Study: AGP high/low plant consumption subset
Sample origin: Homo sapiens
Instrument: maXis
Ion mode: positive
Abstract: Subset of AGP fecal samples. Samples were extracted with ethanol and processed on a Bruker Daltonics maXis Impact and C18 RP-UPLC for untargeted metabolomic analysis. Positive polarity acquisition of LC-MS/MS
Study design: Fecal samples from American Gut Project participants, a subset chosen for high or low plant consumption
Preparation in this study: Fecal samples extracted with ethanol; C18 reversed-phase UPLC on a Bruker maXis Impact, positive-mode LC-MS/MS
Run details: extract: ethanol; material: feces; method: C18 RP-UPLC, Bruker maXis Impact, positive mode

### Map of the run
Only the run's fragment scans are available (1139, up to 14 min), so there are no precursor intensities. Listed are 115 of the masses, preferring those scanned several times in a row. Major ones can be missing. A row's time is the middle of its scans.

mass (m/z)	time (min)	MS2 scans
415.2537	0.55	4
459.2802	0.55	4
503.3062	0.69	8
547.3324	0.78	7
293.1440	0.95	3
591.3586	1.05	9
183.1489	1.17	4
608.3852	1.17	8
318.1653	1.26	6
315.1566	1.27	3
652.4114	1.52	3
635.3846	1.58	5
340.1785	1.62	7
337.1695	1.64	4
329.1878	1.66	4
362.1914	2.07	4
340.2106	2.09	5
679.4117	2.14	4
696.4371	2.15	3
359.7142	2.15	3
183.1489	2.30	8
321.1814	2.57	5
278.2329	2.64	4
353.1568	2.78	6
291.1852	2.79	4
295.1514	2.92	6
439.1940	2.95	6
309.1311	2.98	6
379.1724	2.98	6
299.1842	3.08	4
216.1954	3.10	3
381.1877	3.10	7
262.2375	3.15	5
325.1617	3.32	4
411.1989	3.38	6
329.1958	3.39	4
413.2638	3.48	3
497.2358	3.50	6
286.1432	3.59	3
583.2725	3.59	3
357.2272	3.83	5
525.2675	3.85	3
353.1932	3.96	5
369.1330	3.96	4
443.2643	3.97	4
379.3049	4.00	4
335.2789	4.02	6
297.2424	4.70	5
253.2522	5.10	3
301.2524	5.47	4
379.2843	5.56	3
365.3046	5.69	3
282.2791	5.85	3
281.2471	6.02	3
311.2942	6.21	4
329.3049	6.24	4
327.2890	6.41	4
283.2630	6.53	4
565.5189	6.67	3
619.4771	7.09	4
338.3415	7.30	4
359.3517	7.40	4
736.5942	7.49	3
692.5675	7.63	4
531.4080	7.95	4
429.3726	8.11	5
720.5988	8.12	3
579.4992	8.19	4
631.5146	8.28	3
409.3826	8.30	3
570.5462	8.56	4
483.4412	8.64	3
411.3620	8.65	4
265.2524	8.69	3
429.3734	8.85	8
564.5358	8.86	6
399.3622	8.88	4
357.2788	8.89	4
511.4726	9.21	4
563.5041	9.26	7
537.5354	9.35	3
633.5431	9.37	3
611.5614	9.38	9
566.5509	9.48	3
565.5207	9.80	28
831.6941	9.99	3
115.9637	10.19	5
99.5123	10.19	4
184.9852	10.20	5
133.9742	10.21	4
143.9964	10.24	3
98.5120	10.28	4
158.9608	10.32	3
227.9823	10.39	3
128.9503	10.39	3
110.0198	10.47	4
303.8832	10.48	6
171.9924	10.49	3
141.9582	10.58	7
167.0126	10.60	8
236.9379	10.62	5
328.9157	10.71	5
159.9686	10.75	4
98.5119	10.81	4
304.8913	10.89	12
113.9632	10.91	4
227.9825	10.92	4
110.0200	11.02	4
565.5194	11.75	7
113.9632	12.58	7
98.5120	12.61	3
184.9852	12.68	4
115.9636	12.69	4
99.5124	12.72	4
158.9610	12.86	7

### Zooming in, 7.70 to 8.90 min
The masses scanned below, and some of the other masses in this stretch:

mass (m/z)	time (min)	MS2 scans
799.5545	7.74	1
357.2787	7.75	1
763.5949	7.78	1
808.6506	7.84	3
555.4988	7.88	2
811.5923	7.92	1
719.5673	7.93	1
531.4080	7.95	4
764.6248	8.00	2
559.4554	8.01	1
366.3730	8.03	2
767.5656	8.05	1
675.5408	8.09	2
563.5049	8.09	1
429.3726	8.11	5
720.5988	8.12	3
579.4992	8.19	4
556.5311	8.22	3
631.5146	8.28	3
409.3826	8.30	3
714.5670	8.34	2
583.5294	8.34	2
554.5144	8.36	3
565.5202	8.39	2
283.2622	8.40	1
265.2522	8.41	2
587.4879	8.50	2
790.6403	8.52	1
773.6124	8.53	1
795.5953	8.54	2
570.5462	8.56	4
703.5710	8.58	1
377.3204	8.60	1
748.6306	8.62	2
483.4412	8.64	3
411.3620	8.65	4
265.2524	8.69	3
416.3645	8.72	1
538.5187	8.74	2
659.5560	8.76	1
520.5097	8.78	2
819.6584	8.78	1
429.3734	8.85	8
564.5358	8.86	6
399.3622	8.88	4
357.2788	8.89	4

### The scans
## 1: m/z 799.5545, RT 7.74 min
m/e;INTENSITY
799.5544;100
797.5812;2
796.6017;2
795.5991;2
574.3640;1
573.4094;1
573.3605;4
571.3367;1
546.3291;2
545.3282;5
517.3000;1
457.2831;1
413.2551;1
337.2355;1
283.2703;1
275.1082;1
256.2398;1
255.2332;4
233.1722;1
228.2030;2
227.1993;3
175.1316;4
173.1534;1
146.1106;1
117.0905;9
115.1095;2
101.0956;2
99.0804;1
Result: By mass alone: 173.1534 C10H21O2+, 117.0905 C6H13O2+, 101.0956 C6H13O+, 99.0804 C6H11O+. Formula: undetermined. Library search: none.

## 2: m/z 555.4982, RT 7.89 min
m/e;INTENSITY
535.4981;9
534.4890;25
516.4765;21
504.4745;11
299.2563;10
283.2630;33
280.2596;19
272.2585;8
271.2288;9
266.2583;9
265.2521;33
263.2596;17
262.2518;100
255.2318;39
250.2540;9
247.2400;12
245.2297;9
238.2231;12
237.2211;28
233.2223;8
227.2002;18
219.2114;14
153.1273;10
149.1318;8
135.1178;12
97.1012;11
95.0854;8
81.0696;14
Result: By mass alone: 153.1273 C10H17O+, 149.1318 C11H17+, 97.1012 C7H13+, 95.0854 C7H11+, 81.0696 C6H9+. Formula: undetermined. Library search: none.

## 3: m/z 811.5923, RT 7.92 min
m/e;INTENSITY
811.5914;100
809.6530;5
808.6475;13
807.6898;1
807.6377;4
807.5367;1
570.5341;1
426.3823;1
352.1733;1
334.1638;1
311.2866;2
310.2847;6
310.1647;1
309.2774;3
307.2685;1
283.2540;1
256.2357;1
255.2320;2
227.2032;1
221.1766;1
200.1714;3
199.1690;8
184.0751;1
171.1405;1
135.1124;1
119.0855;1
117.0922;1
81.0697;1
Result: By mass alone: 135.1124 C5H15N2O2+, 119.0855 C9H11+, 81.0697 C6H9+. Formula: undetermined. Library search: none.

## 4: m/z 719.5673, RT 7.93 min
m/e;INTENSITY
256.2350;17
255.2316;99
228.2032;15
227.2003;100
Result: Candidate ion formulas, none certain: C40H79O10+ 0.38; C39H80N2O7P+ 0.20. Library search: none.

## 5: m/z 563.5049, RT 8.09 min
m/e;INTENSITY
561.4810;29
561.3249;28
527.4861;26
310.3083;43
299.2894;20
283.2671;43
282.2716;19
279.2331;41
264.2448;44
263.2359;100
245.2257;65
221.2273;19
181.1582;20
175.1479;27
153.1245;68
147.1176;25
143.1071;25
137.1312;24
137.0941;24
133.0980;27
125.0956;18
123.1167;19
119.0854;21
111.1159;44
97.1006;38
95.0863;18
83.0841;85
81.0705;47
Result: By mass alone: 125.0956 C8H13O+, 123.1167 C9H15+, 119.0854 C9H11+, 97.1006 C7H13+. Formula: undetermined. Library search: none.

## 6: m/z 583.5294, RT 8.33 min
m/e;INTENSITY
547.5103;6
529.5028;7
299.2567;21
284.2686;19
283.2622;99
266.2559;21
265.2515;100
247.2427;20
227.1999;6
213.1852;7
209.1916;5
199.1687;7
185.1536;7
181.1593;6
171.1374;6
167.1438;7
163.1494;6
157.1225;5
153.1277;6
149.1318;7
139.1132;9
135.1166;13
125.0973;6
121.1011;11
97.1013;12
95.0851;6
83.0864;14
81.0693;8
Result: Ion C36H71O5+, likely [M+H]+ of C36H70O5; structure open. Class: Fatty Acyls.
Candidates for C36H70O5 [M+H]+, with the chance of each:
- 13% 12-(12-hydroxyoctadecanoyloxy)octadecanoic acid, CCCCCCC(O)CCCCCCCCCCC(=O)OC(CCCCCC)CCCCCCCCCCC(=O)O
- 6% 12-(7-hydroxyoctadecanoyloxy)octadecanoic acid, CCCCCCCCCCCC(O)CCCCCC(=O)OC(CCCCCC)CCCCCCCCCCC(=O)O
- 81% none of these
Annotated peaks:
- 81.0693: C6H9+
- 95.0851: C7H11+
- 97.1013: C7H13+
- 121.1011: C9H13+
- 135.1166: C10H15+
- 149.1318: C11H17+
- 153.1277: C10H17O+
- 157.1225: C9H17O2+
- 171.1374: C10H19O2+
- 185.1536: C11H21O2+
- 199.1687: C12H23O2+
- 213.1852: C13H25O2+
- 227.1999: C14H27O2+
- 265.2515: C18H33O+
- 283.2622: C18H35O2+
- 299.2567: C18H35O3+

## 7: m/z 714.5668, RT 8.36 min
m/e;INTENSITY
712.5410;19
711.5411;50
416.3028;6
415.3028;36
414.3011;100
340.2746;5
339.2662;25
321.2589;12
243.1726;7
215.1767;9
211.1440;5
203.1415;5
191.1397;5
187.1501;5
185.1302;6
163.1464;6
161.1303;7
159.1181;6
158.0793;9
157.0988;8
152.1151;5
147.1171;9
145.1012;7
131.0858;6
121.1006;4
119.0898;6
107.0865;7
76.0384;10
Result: Ion formula C44H76NO6+; adduct and structure open.

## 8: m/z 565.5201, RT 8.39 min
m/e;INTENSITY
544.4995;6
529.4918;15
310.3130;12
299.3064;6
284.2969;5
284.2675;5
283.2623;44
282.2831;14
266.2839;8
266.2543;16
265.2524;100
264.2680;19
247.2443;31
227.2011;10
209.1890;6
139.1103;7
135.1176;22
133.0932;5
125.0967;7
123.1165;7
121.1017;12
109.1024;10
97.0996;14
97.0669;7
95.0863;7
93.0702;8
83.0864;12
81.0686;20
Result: Elutes with scan 6, and together they fit one molecule, C36H70O5, as [M+H]+ there and [M+H-H2O]+ here. The ion is then C36H69O4+.

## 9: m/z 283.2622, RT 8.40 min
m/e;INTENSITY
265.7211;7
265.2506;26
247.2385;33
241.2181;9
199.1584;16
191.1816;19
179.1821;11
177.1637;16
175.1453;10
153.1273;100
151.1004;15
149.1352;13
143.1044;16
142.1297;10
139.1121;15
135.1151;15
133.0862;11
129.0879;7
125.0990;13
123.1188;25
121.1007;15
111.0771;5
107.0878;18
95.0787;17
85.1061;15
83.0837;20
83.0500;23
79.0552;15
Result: Ion formula C18H35O2+; adduct and structure open. Possibly formed in the source.

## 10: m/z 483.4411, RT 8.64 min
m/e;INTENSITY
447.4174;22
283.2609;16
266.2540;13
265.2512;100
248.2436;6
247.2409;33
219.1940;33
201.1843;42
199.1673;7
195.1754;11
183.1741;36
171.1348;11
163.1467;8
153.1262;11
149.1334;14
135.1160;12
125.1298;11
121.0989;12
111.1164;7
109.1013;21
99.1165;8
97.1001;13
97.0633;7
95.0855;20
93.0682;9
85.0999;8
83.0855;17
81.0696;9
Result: [M+H]+ of C30H58O4; a weak lead is 12-dodecanoyloxyoctadecanoic acid, CCCCCCCCCCCC(=O)OC(CCCCCC)CCCCCCCCCCC(=O)O or something close to it. Class: Fatty Acyls.
Candidates for C30H58O4 [M+H]+, with the chance of each:
- 10% FAHFA 30:0, CCCCCCCCCCCC(=O)OC(CCCCCCCCC)CCCCCCCC(=O)O
- 10% 12-dodecanoyloxyoctadecanoic acid, CCCCCCCCCCCC(=O)OC(CCCCCC)CCCCCCCCCCC(=O)O
- 4% 10-dodecanoyloxyoctadecanoic acid, CCCCCCCCCCCC(=O)OC(CCCCCCCC)CCCCCCCCC(=O)O
- 76% none of these
Annotated peaks:
- 81.0696: C6H9+
- 83.0855: C6H11+
- 95.0855: C7H11+
- 97.1001: C7H13+
- 99.1165: C7H15+
- 109.1013: C8H13+
- 111.1164: C8H15+
- 135.1160: C10H15+
- 153.1262: C10H17O+
- 183.1741: C12H23O+
- 201.1843: C12H25O2+
- 247.2409: C18H31+
- 265.2512: C18H33O+
- 447.4174: C30H55O2+ (loss of 2 H2O)

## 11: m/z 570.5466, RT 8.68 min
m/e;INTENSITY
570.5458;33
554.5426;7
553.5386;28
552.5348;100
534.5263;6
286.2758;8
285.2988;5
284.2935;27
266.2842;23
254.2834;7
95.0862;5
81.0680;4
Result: Neutral losses: H2O to 552.5348. Candidate ion formulas, none certain: C35H72NO4+ 0.87. If right, neutral C35H71NO4, [M+H]+. Assuming C35H72NO4+: fragments: 552.5348 C35H70NO3+, 284.2935 C18H38NO+, 266.2842 C18H36N+, 254.2834 C17H36N+, 95.0862 C7H11+. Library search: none.

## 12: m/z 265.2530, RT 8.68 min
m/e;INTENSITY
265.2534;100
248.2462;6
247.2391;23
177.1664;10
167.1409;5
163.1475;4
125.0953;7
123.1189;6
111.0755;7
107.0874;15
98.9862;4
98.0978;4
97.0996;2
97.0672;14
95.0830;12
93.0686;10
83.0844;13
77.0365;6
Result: Best ion formula, uncertain: C18H33O+.

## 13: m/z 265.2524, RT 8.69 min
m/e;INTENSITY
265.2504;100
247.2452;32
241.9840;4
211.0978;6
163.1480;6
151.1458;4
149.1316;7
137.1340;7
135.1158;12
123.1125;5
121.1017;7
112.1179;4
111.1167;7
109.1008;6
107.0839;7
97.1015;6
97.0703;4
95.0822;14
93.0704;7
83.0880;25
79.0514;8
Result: Ion formula C18H33O+; adduct and structure open. This scan alone may not settle the call.

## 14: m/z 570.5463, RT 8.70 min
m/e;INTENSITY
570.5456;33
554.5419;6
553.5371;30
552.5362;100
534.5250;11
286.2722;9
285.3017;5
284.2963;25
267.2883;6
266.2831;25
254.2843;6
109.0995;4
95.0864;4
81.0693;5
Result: Ion formula C35H72NO4+; adduct and structure open.

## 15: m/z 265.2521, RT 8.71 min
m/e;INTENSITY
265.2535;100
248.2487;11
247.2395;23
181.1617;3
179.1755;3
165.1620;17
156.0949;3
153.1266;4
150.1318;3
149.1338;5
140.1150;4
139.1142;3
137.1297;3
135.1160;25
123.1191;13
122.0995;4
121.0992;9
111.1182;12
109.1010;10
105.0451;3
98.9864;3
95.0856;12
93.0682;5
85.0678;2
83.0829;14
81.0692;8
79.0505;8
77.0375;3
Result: Ion formula C18H33O+; adduct and structure open.

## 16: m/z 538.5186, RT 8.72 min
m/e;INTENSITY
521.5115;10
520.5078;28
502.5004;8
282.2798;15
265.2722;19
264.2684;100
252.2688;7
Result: Level 3: Cer 18:1;O2/16:0 | C34H67NO3 | [M+H]+.
Annotated peaks:
- 252.2688: C17H34N+
- 264.2684: C18H34N+
- 520.5078: C34H66NO2+ (loss of H2O)

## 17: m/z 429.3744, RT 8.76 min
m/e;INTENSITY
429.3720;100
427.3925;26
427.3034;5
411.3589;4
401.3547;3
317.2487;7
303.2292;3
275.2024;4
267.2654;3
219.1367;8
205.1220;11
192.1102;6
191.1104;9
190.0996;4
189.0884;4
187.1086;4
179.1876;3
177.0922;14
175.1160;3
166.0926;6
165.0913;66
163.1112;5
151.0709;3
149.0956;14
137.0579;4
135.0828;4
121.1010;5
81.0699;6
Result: By mass alone: 165.0913 C10H13O2+, 163.1112 C11H15O+, 149.0956 C10H13O+, 121.1010 C9H13+, 81.0699 C6H9+. Formula: undetermined. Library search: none.

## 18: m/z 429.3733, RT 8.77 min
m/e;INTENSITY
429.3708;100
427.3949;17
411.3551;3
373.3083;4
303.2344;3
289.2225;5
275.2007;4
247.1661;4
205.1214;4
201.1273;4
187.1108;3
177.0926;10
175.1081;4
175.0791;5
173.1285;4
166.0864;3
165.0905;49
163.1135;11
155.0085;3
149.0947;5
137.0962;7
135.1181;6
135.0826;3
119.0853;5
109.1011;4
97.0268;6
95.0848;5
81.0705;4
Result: Best ion formula, uncertain: C29H49O2+.
Annotated peaks:
- 81.0705: C6H9+
- 95.0848: C7H11+
- 109.1011: C8H13+
- 119.0853: C9H11+
- 137.0962: C9H13O+
- 165.0905: C10H13O2+
- 187.1108: C13H15O+
- 201.1273: C14H17O+
- 205.1214: C13H17O2+
- 275.2007: C18H27O2+
- 373.3083: C25H41O2+ (loss of C4H8)
- 429.3708: precursor

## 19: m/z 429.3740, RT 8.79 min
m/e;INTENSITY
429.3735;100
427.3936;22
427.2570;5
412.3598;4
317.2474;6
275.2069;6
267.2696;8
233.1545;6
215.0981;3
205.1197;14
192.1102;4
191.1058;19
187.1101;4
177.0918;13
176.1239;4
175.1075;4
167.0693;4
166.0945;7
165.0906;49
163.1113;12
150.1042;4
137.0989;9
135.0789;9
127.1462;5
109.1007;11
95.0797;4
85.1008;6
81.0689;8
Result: Ion formula C29H49O2+; adduct and structure open. This scan alone may not settle the call.
Annotated peaks:
- 81.0689: C6H9+
- 85.1008: C6H13+
- 109.1007: C8H13+
- 163.1113: C11H15O+
- 165.0906: C10H13O2+
- 191.1058: C12H15O2+
- 317.2474: C21H33O2+
- 429.3735: precursor

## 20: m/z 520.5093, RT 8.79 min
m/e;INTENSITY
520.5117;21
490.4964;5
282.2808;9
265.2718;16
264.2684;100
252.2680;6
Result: Comes out with scan 16, and the two masses fit one molecule, C34H67NO3, as [M+H]+ there and [M+H-H2O]+ here. The ion is then C34H66NO2+.
Annotated peaks:
- 252.2680: C17H34N+
- 264.2684: C18H34N+
- 490.4964: C33H64NO+ (loss of CH2O)
- 520.5117: precursor

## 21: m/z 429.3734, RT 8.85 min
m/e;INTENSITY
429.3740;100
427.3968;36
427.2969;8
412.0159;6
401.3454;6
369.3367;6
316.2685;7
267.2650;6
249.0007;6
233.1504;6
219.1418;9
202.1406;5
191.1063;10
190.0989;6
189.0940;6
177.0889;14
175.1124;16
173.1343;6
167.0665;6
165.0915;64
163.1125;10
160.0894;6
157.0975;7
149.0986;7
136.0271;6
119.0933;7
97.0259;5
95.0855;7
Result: Ion formula C29H49O2+; adduct and structure open. This scan alone may not settle the call.

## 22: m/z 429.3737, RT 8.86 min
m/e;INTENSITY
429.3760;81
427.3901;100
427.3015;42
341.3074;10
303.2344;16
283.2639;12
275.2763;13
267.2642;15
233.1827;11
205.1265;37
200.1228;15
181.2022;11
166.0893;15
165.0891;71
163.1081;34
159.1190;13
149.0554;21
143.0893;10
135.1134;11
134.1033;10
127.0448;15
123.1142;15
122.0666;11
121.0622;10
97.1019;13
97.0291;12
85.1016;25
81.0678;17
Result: By mass alone: 85.1016 C6H13+. Formula: undetermined. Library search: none.

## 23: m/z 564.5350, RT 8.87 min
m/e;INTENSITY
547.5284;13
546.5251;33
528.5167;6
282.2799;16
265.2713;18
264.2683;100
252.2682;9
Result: Fragments are those of a ceramide. Mass fits Cer 18:1;O2/18:1, C36H69NO3, as [M+H]+. Double-bond positions are not determined.
Annotated peaks:
- 252.2682: C17H34N+
- 264.2683: C18H34N+
- 546.5251: C36H68NO2+ (loss of H2O)

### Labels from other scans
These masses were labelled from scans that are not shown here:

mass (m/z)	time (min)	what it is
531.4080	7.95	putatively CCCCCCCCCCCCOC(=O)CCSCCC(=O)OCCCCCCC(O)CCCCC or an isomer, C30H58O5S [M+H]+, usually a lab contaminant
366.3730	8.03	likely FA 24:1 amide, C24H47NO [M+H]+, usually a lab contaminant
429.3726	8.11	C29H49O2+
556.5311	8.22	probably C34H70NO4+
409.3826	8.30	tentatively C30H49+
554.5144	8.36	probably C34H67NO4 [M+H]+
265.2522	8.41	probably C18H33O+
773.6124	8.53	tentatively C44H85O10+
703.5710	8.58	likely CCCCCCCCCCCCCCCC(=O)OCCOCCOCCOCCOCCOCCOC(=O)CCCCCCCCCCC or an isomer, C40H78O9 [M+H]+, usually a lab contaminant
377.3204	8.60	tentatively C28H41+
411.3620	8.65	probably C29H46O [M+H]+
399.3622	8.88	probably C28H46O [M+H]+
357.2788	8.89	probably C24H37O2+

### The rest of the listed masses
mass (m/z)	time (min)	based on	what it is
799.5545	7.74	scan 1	unknown
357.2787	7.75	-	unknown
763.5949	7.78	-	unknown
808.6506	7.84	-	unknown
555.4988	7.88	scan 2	unknown
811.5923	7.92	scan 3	unknown
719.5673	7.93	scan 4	unknown
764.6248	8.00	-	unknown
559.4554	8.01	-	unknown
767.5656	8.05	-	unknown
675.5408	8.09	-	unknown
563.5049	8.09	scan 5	unknown
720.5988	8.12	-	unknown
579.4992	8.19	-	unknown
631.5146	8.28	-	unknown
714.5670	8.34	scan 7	probably C44H76NO6+
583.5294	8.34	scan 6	probably C36H70O5 [M+H]+
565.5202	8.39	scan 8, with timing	probably [M+H-H2O]+ of the molecule that gives 583.5294 (C36H70O5)
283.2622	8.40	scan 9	probably C18H35O2+
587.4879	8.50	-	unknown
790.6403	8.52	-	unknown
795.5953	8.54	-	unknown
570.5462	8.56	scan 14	probably C35H72NO4+
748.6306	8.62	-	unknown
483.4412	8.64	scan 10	tentatively 12-dodecanoyloxyoctadecanoic acid or an isomer, C30H58O4 [M+H]+
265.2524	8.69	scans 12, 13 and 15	tentatively C18H33O+
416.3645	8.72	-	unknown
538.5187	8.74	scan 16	Cer 18:1;O2/16:0, C34H67NO3 [M+H]+
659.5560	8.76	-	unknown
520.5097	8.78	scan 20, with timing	probably [M+H-H2O]+ of the molecule that gives 538.5187 (Cer 18:1;O2/16:0)
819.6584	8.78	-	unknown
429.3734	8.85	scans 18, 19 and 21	tentatively C29H49O2+
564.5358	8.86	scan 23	Cer 18:1;O2/18:1, C36H69NO3 [M+H]+

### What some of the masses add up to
- At 8.34 min, 2 masses probably come from one molecule, C36H70O5: 583.5294 [M+H]+ and 565.5202 [M+H-H2O]+.
- At 8.74 min, 2 masses probably come from one molecule, Cer 18:1;O2/16:0 (C34H67NO3): 538.5187 [M+H]+ and 520.5097 [M+H-H2O]+.